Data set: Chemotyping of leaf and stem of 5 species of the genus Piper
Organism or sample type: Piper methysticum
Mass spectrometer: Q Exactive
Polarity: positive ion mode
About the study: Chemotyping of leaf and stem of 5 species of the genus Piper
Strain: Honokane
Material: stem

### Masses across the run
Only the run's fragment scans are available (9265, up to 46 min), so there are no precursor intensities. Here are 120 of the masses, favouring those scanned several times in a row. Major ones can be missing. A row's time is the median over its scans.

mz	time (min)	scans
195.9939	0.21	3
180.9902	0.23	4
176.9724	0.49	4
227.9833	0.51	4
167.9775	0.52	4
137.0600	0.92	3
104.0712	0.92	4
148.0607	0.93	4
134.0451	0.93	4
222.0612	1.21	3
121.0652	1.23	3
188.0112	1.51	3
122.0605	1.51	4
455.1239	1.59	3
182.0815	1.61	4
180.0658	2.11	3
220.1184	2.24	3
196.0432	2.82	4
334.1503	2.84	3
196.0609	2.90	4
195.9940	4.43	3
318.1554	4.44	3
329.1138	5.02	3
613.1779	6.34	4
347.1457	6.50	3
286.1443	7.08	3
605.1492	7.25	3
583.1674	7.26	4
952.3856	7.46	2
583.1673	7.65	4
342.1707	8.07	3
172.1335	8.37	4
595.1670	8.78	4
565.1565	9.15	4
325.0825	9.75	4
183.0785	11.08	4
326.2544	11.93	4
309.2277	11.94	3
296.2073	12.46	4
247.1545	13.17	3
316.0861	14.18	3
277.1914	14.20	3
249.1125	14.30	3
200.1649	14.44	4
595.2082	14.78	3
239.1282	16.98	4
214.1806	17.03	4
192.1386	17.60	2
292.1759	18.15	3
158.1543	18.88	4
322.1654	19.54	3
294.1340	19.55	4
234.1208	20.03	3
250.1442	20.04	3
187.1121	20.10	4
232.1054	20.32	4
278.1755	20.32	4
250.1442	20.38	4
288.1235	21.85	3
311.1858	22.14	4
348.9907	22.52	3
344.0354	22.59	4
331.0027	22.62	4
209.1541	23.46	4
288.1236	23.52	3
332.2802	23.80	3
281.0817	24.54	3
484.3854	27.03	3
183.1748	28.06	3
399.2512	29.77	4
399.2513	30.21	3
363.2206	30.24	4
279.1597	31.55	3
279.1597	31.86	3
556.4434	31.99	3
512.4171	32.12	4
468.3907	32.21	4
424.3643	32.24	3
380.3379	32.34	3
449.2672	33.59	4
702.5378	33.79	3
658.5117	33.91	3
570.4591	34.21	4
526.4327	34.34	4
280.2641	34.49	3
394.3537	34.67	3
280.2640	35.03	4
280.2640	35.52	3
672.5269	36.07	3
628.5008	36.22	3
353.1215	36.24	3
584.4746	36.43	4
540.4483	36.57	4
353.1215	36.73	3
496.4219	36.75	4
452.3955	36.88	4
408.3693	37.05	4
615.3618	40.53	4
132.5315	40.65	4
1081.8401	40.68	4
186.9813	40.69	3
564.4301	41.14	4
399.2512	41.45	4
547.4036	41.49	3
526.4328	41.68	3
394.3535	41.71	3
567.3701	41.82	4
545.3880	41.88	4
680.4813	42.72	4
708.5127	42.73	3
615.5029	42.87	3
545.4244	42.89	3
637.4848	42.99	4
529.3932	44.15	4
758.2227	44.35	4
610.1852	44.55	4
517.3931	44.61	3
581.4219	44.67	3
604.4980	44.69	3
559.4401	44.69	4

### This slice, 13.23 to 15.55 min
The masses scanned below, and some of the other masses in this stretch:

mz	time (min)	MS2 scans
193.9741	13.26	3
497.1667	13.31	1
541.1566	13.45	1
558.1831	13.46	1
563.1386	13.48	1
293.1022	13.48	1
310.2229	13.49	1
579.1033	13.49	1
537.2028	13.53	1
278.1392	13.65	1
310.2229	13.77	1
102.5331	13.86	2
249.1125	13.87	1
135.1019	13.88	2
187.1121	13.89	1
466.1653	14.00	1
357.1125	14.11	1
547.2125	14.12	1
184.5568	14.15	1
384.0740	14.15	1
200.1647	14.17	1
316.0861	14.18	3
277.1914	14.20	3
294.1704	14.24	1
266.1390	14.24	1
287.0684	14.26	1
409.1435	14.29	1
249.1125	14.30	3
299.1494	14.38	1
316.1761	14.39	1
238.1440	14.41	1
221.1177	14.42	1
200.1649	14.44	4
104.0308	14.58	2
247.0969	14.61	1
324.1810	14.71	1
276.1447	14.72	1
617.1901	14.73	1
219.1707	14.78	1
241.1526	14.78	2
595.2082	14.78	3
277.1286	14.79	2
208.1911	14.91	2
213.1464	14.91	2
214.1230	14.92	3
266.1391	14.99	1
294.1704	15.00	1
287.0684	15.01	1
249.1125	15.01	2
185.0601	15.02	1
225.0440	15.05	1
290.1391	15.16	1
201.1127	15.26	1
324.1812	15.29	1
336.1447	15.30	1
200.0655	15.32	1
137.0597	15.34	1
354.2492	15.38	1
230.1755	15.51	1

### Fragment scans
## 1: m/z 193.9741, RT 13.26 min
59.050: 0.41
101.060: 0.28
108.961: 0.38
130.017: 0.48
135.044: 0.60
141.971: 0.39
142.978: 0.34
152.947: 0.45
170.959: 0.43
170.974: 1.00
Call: Unassigned.

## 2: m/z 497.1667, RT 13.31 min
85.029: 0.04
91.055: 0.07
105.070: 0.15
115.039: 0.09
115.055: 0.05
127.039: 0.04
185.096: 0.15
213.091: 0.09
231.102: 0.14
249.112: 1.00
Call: Ion formula C23H29O12+; adduct and structure open.
Peaks: m/z 91.055 C7H7+ | m/z 105.070 C8H9+ | m/z 115.039 C5H7O3+ | m/z 115.055 C9H7+ | m/z 127.039 C6H7O3+ | m/z 185.096 C13H13O+ | m/z 213.091 C14H13O2+ | m/z 231.102 C14H15O3+ | m/z 249.112 C14H17O4+

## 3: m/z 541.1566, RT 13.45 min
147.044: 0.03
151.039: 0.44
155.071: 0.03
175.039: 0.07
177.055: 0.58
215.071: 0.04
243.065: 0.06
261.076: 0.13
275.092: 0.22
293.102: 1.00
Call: Best ion formula, uncertain: C24H29O14+.
Peaks: m/z 151.039 C8H7O3+ | m/z 175.039 C10H7O3+ | m/z 177.055 C10H9O3+ | m/z 243.065 C14H11O4+ | m/z 261.076 C14H13O5+ | m/z 275.092 C15H15O5+ | m/z 293.102 C15H17O6+

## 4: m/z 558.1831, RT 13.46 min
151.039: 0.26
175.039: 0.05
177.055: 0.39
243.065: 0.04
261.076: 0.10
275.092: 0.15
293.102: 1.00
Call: Ion C24H32NO14+, likely [M+NH4]+ of C24H28O14; structure open.
Peaks: m/z 151.039 C8H7O3+ | m/z 175.039 C10H7O3+ | m/z 177.055 C10H9O3+ | m/z 261.076 C14H13O5+ | m/z 275.092 C15H15O5+ | m/z 293.102 C15H17O6+

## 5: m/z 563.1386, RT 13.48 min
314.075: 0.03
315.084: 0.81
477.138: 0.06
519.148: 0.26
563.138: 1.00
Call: Comes out with scan 4, and together they fit one molecule, C24H28O14, as [M+NH4]+ there and [M+Na]+ here. So this ion is probably C24H28NaO14+.
Peaks: m/z 315.084 C15H16NaO6+ | m/z 477.138 C21H26NaO11+ loss of C3H2O3 | m/z 519.148 C23H28NaO12+ loss of CO2 | m/z 563.138 C24H28NaO14+ precursor

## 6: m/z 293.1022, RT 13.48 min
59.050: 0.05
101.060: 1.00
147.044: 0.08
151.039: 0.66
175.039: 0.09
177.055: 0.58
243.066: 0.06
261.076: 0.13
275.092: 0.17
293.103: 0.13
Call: Ion formula C15H17O6+; adduct and structure open.
Peaks: m/z 59.050 C3H7O+ | m/z 101.060 C5H9O2+ loss of C10H8O4 | m/z 147.044 C9H7O2+ loss of C6H10O4 | m/z 151.039 C8H7O3+ loss of C7H10O3 | m/z 175.039 C10H7O3+ loss of C5H10O3 | m/z 177.055 C10H9O3+ loss of C5H8O3 | m/z 243.066 C14H11O4+ | m/z 261.076 C14H13O5+ loss of CH4O | m/z 275.092 C15H15O5+ loss of H2O | m/z 293.103 C15H17O6+ precursor

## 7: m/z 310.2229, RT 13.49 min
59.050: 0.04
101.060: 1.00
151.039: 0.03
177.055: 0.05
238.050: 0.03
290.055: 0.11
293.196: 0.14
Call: Precursor loses NH3 to 293.196. Tentative formulas, best first: C14H32NO6+, score 0.77. If right, neutral C14H28O6, [M+NH4]+. Assuming C14H32NO6+: assigned ions: 293.196 C14H29O6+, 101.060 C5H9O2+, 59.050 C3H7O+.

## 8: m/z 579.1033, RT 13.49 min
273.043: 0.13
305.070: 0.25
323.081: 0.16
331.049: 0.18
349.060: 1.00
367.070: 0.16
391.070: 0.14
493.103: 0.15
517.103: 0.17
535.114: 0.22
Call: Precursor loses CO2 to 535.114, C3H2O3 to 493.103.

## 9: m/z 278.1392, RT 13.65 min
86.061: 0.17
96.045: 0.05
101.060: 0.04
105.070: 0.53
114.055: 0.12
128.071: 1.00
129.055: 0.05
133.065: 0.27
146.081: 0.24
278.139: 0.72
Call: Ion formula C15H20NO4+; adduct and structure open.
Peaks: m/z 86.061 C4H8NO+ loss of C11H12O3 | m/z 96.045 C5H6NO+ loss of C10H14O3 | m/z 105.070 C8H9+ loss of C7H11NO4 | m/z 114.055 C5H8NO2+ loss of C10H12O2 | m/z 128.071 C6H10NO2+ loss of C9H10O2 | m/z 129.055 C6H9O3+ loss of C9H11NO | m/z 133.065 C9H9O+ loss of C6H11NO3 | m/z 146.081 C6H12NO3+ loss of C9H8O | m/z 278.139 C15H20NO4+ precursor

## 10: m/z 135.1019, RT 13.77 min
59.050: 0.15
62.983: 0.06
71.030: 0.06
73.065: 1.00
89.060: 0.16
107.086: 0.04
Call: [M+H]+ of C6H14O3; a weak lead is 2-(2-Ethoxyethoxy)ethanol, CCOCCOCCO or something close to it.
Peaks: m/z 59.050 C3H7O+ loss of C3H8O2 | m/z 73.065 C4H9O+ loss of C2H6O2 | m/z 89.060 C4H9O2+ loss of C2H6O
Candidates for C6H14O3 [M+H]+, with the chance of each: 2-(2-Ethoxyethoxy)ethanol, CCOCCOCCO (0.47) | none of these (0.53)

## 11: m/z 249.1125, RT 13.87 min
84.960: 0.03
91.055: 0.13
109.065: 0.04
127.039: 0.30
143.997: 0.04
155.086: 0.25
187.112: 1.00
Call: Ion C14H17O4+, likely [M+H]+ of C14H16O4; structure open.
Peaks: m/z 91.055 C7H7+ loss of C7H10O4 | m/z 127.039 C6H7O3+ loss of C8H10O | m/z 155.086 C12H11+ loss of C2H6O4 | m/z 187.112 C13H15O+ loss of CH2O3
Candidates for C14H16O4 [M+H]+, with the chance of each: COC1=CC(=O)OC(CC(O)c2ccccc2)C1 (0.18) | COC1=CC(=O)OC(CCc2ccccc2)C1O (0.15) | none of these (0.67)

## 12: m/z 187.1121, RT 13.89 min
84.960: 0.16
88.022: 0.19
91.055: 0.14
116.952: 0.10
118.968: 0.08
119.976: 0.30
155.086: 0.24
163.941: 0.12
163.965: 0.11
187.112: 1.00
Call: Ion formula C13H15O+; adduct and structure open. May be an in-source fragment.

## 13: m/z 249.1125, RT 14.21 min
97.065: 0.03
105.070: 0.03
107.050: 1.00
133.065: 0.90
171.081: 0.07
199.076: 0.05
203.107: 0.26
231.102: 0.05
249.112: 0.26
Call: Level 3: related to the [M+H]+ ion of Dihydrokavain, COC1=CC(=O)OC(CCc2ccccc2)C1, with +O (+15.9949 Da). Likely C14H16O4, observed as [M+H]+. Reads as an extra oxygen (hydroxylated or oxidized form). The formula is firmer than the structure.
Peaks: m/z 105.070 C8H9+ loss of C6H8O4 | m/z 107.050 C7H7O+ loss of C7H10O3 | m/z 133.065 C9H9O+ loss of C5H8O3 | m/z 171.081 C12H11O+ loss of C2H6O3 | m/z 199.076 C13H11O2+ | m/z 203.107 C13H15O2+ loss of CH2O2 | m/z 231.102 C14H15O3+ loss of H2O | m/z 249.112 C14H17O4+ precursor

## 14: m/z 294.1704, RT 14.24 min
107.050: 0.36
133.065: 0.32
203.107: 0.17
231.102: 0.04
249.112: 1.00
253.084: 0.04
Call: Best ion formula, uncertain: C16H24NO4+.
Peaks: m/z 107.050 C7H7O+ loss of C9H17NO3 | m/z 133.065 C9H9O+ loss of C7H15NO3 | m/z 203.107 C13H15O2+ loss of C3H9NO2 | m/z 249.112 C14H17O4+ loss of C2H7N

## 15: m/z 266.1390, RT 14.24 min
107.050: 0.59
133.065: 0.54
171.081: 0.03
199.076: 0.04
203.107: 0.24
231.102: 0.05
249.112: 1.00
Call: Elutes with scan 13, and together they fit one molecule, C14H16O4, as [M+H]+ there and [M+NH4]+ here. The ion is then C14H20NO4+.
Peaks: m/z 107.050 C7H7O+ loss of C7H13NO3 | m/z 133.065 C9H9O+ loss of C5H11NO3 | m/z 203.107 C13H15O2+ loss of CH5NO2 | m/z 231.102 C14H15O3+ loss of H2O + NH3 | m/z 249.112 C14H17O4+ loss of NH3
Candidates for C14H16O4 [M+NH4]+, with the chance of each: p-Hydroxy-7,8-dihydrokavain, COC1=CC(=O)OC(CCc2ccc(O)cc2)C1 (0.46) | none of these (0.54)

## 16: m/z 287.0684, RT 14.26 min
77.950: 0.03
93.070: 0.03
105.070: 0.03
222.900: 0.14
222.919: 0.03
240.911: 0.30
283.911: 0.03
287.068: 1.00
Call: Elutes with scan 13, and together they fit one molecule, C14H16O4, as [M+H]+ there and [M+K]+ here. That would make the ion C14H16KO4+.

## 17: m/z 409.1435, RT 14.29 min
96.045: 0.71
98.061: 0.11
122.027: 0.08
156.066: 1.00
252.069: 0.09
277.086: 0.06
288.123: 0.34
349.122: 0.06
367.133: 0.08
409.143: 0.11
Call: Ion formula C19H25N2O6S+; adduct and structure open.
Peaks: m/z 96.045 C5H6NO+ | m/z 98.061 C5H8NO+ | m/z 122.027 C3H8NO2S+ | m/z 156.066 C7H10NO3+ | m/z 252.069 C12H14NO3S+ loss of C7H11NO3 | m/z 288.123 C16H18NO4+ loss of C3H7NO2S | m/z 349.122 C17H21N2O4S+ loss of C2H4O2 | m/z 367.133 C17H23N2O5S+ loss of C2H2O | m/z 409.143 C19H25N2O6S+ precursor

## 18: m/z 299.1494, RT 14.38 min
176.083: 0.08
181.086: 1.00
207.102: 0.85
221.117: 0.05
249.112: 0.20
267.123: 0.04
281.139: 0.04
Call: Ion formula C15H23O6+; adduct and structure open.
Peaks: m/z 181.086 C10H13O3+ loss of C5H10O3 | m/z 207.102 C12H15O3+ loss of C3H8O3 | m/z 221.117 C13H17O3+ loss of C2H6O3 | m/z 249.112 C14H17O4+ | m/z 267.123 C14H19O5+ loss of CH4O | m/z 281.139 C15H21O5+ loss of H2O

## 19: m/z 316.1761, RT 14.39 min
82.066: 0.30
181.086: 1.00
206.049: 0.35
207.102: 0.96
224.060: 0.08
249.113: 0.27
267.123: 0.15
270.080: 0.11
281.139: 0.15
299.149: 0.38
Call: Ion formula C15H26NO6+; adduct and structure open. Likely class: Phenol ethers.
Peaks: m/z 181.086 C10H13O3+ loss of C5H13NO3 | m/z 207.102 C12H15O3+ | m/z 249.113 C14H17O4+ | m/z 267.123 C14H19O5+ | m/z 281.139 C15H21O5+ loss of H2O + NH3 | m/z 299.149 C15H23O6+ loss of NH3

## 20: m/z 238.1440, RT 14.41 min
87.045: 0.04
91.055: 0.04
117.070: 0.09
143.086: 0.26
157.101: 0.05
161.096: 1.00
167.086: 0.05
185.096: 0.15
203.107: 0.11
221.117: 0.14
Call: Ion formula C13H20NO3+; adduct and structure open.
Peaks: m/z 87.045 C4H7O2+ loss of C9H13NO | m/z 117.070 C9H9+ loss of C4H11NO3 | m/z 143.086 C11H11+ | m/z 157.101 C12H13+ | m/z 161.096 C11H13O+ loss of C2H7NO2 | m/z 167.086 C13H11+ | m/z 185.096 C13H13O+ loss of 2 H2O + NH3 | m/z 203.107 C13H15O2+ loss of H2O + NH3 | m/z 221.117 C13H17O3+ loss of NH3

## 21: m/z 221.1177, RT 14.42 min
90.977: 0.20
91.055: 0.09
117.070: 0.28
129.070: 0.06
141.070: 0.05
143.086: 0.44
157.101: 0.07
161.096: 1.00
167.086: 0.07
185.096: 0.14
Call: Ion formula C13H17O3+; adduct and structure open. May be an in-source fragment.
Peaks: m/z 91.055 C7H7+ loss of C6H10O3 | m/z 117.070 C9H9+ loss of C4H8O3 | m/z 129.070 C10H9+ loss of C3H8O3 | m/z 141.070 C11H9+ | m/z 143.086 C11H11+ loss of C2H6O3 | m/z 157.101 C12H13+ loss of CH2O2 + H2O | m/z 161.096 C11H13O+ loss of C2H4O2 | m/z 167.086 C13H11+ loss of 3 H2O | m/z 185.096 C13H13O+ loss of 2 H2O

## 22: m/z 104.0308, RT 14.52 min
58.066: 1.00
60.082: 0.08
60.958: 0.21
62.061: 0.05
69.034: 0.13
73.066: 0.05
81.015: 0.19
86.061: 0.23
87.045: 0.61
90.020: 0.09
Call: No confident match or formula.

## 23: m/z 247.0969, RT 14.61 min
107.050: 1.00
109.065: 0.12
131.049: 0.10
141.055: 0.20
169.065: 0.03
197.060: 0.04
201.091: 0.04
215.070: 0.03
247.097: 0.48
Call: Ion C14H15O4+, likely [M+H]+ of C14H14O4; structure open.
Peaks: m/z 107.050 C7H7O+ loss of C7H8O3 | m/z 109.065 C7H9O+ loss of C7H6O3 | m/z 131.049 C9H7O+ loss of C5H8O3 | m/z 141.055 C7H9O3+ loss of C7H6O | m/z 247.097 C14H15O4+ precursor
Candidates for C14H14O4 [M+H]+, with the chance of each: p-Hydroxykavain, COC1=CC(=O)OC(C=Cc2ccc(O)cc2)C1 (0.22) | none of these (0.78)

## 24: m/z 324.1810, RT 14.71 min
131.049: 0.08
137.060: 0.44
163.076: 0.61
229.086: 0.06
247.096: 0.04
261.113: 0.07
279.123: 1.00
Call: Best ion formula, uncertain: C17H26NO5+.
Peaks: m/z 131.049 C9H7O+ loss of C8H19NO4 | m/z 137.060 C8H9O2+ loss of C9H17NO3 | m/z 163.076 C10H11O2+ loss of C7H15NO3 | m/z 229.086 C14H13O3+ | m/z 261.113 C15H17O4+ | m/z 279.123 C15H19O5+ loss of C2H7N

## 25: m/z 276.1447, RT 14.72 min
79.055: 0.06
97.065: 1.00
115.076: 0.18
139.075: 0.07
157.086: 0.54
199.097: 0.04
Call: Ion C12H22NO6+, likely [M+NH4]+ of C12H18O6; structure open. Likely class: Carboxylic acids and derivatives.
Peaks: m/z 79.055 C6H7+ loss of C6H15NO6 | m/z 97.065 C6H9O+ loss of C6H13NO5 | m/z 115.076 C6H11O2+ loss of C6H11NO4 | m/z 139.075 C8H11O2+ loss of C4H11NO4 | m/z 157.086 C8H13O3+ loss of C4H9NO3

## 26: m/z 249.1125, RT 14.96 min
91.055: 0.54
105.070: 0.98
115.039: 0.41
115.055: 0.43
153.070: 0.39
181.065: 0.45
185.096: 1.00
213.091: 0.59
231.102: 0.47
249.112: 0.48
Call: Putatively 3-hydroxy-4-methoxy-2-(2-phenylethyl)-2,3-dihydropyran-6-one (C14H16O4, [M+H]+): c1cccc(CCC2OC(=O)C=C(OC)C2O)c1.
Peaks: m/z 91.055 C7H7+ benzyl/tropylium | m/z 105.070 C8H9+ from *CCc1ccccc1 | m/z 115.039 C5H7O3+ loss of C9H10O | m/z 115.055 C9H7+ loss of C5H10O4 | m/z 153.070 C12H9+ | m/z 181.065 C13H9O+ | m/z 185.096 C13H13O+ loss of CH2O2 + H2O | m/z 213.091 C14H13O2+ loss of 2 H2O | m/z 231.102 C14H15O3+ loss of H2O | m/z 249.112 C14H17O4+ precursor

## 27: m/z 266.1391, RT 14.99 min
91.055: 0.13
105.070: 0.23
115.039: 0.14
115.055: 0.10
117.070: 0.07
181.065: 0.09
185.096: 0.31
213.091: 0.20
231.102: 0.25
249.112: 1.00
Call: Elutes with scan 26, and together they fit one molecule, C14H16O4, as [M+H]+ there and [M+NH4]+ here. Going by this scan only: [M+NH4]+ of C14H16O4; a weak lead is COC1=CC(=O)OC(CCc2ccccc2)C1O or something close to it. Likely class: Kavalactones.
Peaks: m/z 91.055 C7H7+ loss of C7H13NO4 | m/z 105.070 C8H9+ loss of C6H11NO4 | m/z 115.039 C5H7O3+ loss of C9H13NO | m/z 115.055 C9H7+ loss of C5H13NO4 | m/z 117.070 C9H9+ loss of C5H11NO4 | m/z 181.065 C13H9O+ | m/z 185.096 C13H13O+ | m/z 213.091 C14H13O2+ loss of 2 H2O + NH3 | m/z 231.102 C14H15O3+ loss of H2O + NH3 | m/z 249.112 C14H17O4+ loss of NH3
Candidates for C14H16O4 [M+NH4]+, with the chance of each: COC1=CC(=O)OC(CCc2ccccc2)C1O (0.35) | methyl 5-oxo-2-(2-phenylethyl)oxolane-3-carboxylate, COC(=O)C1CC(=O)OC1CCc1ccccc1 (0.05) | 2-(1-hydroxy-3-phenylpropyl)-3-methoxy-2H-furan-5-one, COC1=CC(=O)OC1C(O)CCc1ccccc1 (0.05) | 4-methoxy-6-(2-phenylethyl)oxane-2,3-dione, COC1CC(CCc2ccccc2)OC(=O)C1=O (0.04) | none of these (0.51)

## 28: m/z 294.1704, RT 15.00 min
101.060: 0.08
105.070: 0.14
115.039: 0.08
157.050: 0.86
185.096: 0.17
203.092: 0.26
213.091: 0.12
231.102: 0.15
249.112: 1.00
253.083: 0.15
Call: Best ion formula, uncertain: C16H24NO4+.
Peaks: m/z 101.060 C5H9O2+ loss of C11H15NO2 | m/z 105.070 C8H9+ loss of C8H15NO4 | m/z 115.039 C5H7O3+ loss of C11H17NO | m/z 157.050 C7H9O4+ loss of C9H15N | m/z 185.096 C13H13O+ | m/z 213.091 C14H13O2+ | m/z 231.102 C14H15O3+ | m/z 249.112 C14H17O4+ loss of C2H7N

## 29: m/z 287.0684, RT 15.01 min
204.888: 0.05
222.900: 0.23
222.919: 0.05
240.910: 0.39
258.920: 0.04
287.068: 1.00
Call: Comes out with scan 26, and the two masses fit one molecule, C14H16O4, as [M+H]+ there and [M+K]+ here. So this ion is probably C14H16KO4+.

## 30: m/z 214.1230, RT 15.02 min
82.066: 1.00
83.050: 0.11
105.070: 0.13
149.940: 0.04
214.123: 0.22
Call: Ion formula C14H16NO+; adduct and structure open.
Peaks: m/z 82.066 C5H8N+ loss of C9H8O | m/z 83.050 C5H7O+ loss of C9H9N | m/z 105.070 C8H9+ loss of C6H7NO | m/z 214.123 C14H16NO+ precursor
Candidates for C14H17NO2 [M+H-H2O]+, with the chance of each: O=C(CCc1ccccc1)N1C=CC(O)CC1 (0.17) | none of these (0.83)

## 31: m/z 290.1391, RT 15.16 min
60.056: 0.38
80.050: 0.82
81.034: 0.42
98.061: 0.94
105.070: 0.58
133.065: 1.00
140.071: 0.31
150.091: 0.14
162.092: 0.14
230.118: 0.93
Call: Ion formula C16H20NO4+; adduct and structure open.
Peaks: m/z 80.050 C5H6N+ | m/z 81.034 C5H5O+ | m/z 98.061 C5H8NO+ loss of C11H12O3 | m/z 105.070 C8H9+ loss of C8H11NO4 | m/z 133.065 C9H9O+ loss of C7H11NO3 | m/z 140.071 C7H10NO2+ loss of C9H10O2 | m/z 150.091 C9H12NO+ loss of C7H8O3 | m/z 162.092 C10H12NO+ loss of C6H8O3 | m/z 230.118 C14H16NO2+ loss of C2H4O2

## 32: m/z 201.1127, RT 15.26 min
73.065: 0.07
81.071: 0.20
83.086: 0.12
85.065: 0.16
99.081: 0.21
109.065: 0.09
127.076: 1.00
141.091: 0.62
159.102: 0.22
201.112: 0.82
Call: Ion formula C10H17O4+; adduct and structure open.
Peaks: m/z 73.065 C4H9O+ loss of C6H8O3 | m/z 81.071 C6H9+ loss of C4H8O4 | m/z 83.086 C6H11+ loss of C4H6O4 | m/z 85.065 C5H9O+ loss of C5H8O3 | m/z 99.081 C6H11O+ loss of C4H6O3 | m/z 109.065 C7H9O+ loss of C3H8O3 | m/z 127.076 C7H11O2+ loss of C3H6O2 | m/z 141.091 C8H13O2+ loss of C2H4O2 | m/z 159.102 C8H15O3+ loss of C2H2O | m/z 201.112 C10H17O4+ precursor

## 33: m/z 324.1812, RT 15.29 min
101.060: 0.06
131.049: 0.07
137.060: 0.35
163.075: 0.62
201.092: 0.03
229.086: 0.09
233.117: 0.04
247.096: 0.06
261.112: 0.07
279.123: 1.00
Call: Best ion formula, uncertain: C17H26NO5+.
Peaks: m/z 101.060 C5H9O2+ | m/z 131.049 C9H7O+ loss of C8H19NO4 | m/z 137.060 C8H9O2+ loss of C9H17NO3 | m/z 163.075 C10H11O2+ loss of C7H15NO3 | m/z 229.086 C14H13O3+ | m/z 247.096 C14H15O4+ | m/z 261.112 C15H17O4+ | m/z 279.123 C15H19O5+ loss of C2H7N

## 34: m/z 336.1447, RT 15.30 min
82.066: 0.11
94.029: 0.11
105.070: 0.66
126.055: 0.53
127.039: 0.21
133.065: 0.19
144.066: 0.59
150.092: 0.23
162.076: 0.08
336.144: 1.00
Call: Ion formula C17H22NO6+; adduct and structure open.
Peaks: m/z 82.066 C5H8N+ | m/z 94.029 C5H4NO+ | m/z 105.070 C8H9+ | m/z 126.055 C6H8NO2+ | m/z 127.039 C6H7O3+ | m/z 133.065 C9H9O+ | m/z 144.066 C6H10NO3+ loss of C11H12O3 | m/z 150.092 C9H12NO+ loss of C8H10O5 | m/z 162.076 C6H12NO4+ loss of C11H10O2 | m/z 336.144 C17H22NO6+ precursor

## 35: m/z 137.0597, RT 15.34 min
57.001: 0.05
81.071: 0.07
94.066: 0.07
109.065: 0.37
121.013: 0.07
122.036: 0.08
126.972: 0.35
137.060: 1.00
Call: Best ion formula, uncertain: C8H9O2+.

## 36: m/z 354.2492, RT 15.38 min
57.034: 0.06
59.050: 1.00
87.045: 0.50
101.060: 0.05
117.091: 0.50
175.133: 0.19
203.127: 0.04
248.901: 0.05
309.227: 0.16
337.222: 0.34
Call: Ion C16H36NO7+, likely [M+NH4]+ of C16H32O7; structure open.
Peaks: m/z 57.034 C3H5O+ | m/z 59.050 C3H7O+ | m/z 87.045 C4H7O2+ | m/z 101.060 C5H9O2+ | m/z 117.091 C6H13O2+ | m/z 175.133 C9H19O3+ loss of C7H17NO4 | m/z 309.227 C15H33O6+ loss of CH3NO | m/z 337.222 C16H33O7+ loss of NH3
Candidates for C16H32O7 [M+NH4]+, with the chance of each: CC(O)COC(C)COC(C)COC(C)COC(C)COC=O (in silico) (0.11) | CC(COC(C)COC(C)COC(C)COC(C)CO)OC=O (in silico) (0.05) | none of these (0.84)

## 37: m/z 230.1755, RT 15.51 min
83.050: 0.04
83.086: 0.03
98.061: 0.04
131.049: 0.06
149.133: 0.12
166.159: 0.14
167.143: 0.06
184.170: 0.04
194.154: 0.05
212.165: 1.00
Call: Ion C12H24NO3+, likely [M+H]+ of C12H23NO3; structure open.
Peaks: m/z 83.050 C5H7O+ loss of C7H17NO2 | m/z 149.133 C11H17+ | m/z 166.159 C11H20N+ loss of CH2O2 + H2O | m/z 167.143 C11H19O+ loss of CH5NO2 | m/z 184.170 C11H22NO+ loss of CH2O2 | m/z 194.154 C12H20NO+ loss of 2 H2O | m/z 212.165 C12H22NO2+ loss of H2O
Candidates for C12H23NO3 [M+H]+, with the chance of each: 12-amino-12-oxododecanoic acid, NC(=O)CCCCCCCCCCC(=O)O (in silico) (0.21) | none of these (0.79)

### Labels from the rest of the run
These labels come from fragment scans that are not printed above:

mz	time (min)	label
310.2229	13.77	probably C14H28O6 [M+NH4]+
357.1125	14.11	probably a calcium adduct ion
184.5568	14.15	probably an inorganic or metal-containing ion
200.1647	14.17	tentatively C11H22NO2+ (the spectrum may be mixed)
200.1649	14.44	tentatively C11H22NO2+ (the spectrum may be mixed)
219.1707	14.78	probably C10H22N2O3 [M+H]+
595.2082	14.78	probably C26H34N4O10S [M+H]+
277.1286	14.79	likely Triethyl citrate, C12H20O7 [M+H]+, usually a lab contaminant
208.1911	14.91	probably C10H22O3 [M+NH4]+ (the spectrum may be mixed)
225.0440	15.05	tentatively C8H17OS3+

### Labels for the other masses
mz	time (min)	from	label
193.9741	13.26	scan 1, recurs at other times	unknown (perhaps background, or a peak's tail)
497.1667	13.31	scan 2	C23H29O12+
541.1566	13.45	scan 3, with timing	probably [M+H]+ of the molecule that gives 558.1831 (C24H28O14)
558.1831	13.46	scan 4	probably C24H28O14 [M+NH4]+
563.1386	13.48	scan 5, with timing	probably [M+Na]+ of the molecule that gives 558.1831 (C24H28O14)
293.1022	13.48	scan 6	C15H17O6+
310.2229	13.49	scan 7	unknown
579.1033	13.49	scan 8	unknown
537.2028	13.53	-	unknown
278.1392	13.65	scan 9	C15H20NO4+
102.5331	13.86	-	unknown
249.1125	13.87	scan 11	probably C14H16O4 [M+H]+
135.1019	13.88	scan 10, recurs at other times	tentatively 2-(2-Ethoxyethoxy)ethanol or an isomer, C6H14O3 [M+H]+, usually a lab contaminant (perhaps background, or a peak's tail)
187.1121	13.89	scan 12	probably C13H15O+
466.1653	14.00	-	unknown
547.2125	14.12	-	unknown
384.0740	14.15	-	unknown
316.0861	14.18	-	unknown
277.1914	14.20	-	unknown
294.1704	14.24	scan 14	tentatively C16H24NO4+
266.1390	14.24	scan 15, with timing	probably [M+NH4]+ of the molecule that gives 249.1125 (C14H16O4)
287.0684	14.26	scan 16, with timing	probably [M+K]+ of the molecule that gives 249.1125 (C14H16O4)
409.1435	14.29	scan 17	C19H25N2O6S+
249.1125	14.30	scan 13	probably C14H16O4 [M+H]+
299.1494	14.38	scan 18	C15H23O6+
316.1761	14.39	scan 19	C15H26NO6+
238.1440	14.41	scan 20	C13H20NO3+
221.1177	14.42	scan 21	C13H17O3+
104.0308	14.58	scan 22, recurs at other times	unknown (perhaps background, or a peak's tail)
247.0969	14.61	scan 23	probably C14H14O4 [M+H]+
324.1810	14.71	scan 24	tentatively C17H26NO5+
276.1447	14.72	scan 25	probably C12H18O6 [M+NH4]+
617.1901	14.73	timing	probably [M+Na]+ of the molecule that gives 595.2082 (C26H34N4O10S)
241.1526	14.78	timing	probably [M+Na]+ of the molecule that gives 219.1707 (C10H22N2O3)
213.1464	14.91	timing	probably [M+Na]+ of the molecule that gives 208.1911 (C10H22O3)
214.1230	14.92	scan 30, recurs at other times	C14H16NO+ (perhaps background, or a peak's tail)
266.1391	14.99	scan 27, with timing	tentatively COC1=CC(=O)OC(CCc2ccccc2)C1O or an isomer, C14H16O4 [M+NH4]+, though it may just be [M+NH4]+ of the molecule that gives 249.1125 (C14H16O4)
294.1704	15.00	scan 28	tentatively C16H24NO4+
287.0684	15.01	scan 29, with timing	probably [M+K]+ of the molecule that gives 249.1125 (C14H16O4)
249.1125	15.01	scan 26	putatively 3-hydroxy-4-methoxy-2-(2-phenylethyl)-2,3-dihydropyran-6-one, C14H16O4 [M+H]+
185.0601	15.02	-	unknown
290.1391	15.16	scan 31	C16H20NO4+
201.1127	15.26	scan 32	C10H17O4+
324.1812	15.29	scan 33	tentatively C17H26NO5+
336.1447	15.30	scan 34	C17H22NO6+
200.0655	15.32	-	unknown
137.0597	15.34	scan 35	tentatively C8H9O2+
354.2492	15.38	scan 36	probably C16H32O7 [M+NH4]+
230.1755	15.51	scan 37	probably C12H23NO3 [M+H]+

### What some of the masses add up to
- At 13.46 min, 3 masses probably come from one molecule, C24H28O14: 558.1831 [M+NH4]+, 541.1566 [M+H]+ and 563.1386 [M+Na]+.
- At 14.30 min, 3 masses probably come from one molecule, C14H16O4: 249.1125 [M+H]+, 266.1390 [M+NH4]+ and 287.0684 [M+K]+.
- At 14.78 min, 2 masses probably come from one molecule, C10H22N2O3: 219.1707 [M+H]+ and 241.1526 [M+Na]+.
- At 14.78 min, 2 masses probably come from one molecule, C26H34N4O10S: 595.2082 [M+H]+ and 617.1901 [M+Na]+.
- At 14.91 min, 2 masses probably come from one molecule, C10H22O3: 208.1911 [M+NH4]+ and 213.1464 [M+Na]+.
- At 15.01 min, 2 masses probably come from one molecule, putatively 3-hydroxy-4-methoxy-2-(2-phenylethyl)-2,3-dihydropyran-6-one (C14H16O4): 249.1125 [M+H]+ and 287.0684 [M+K]+.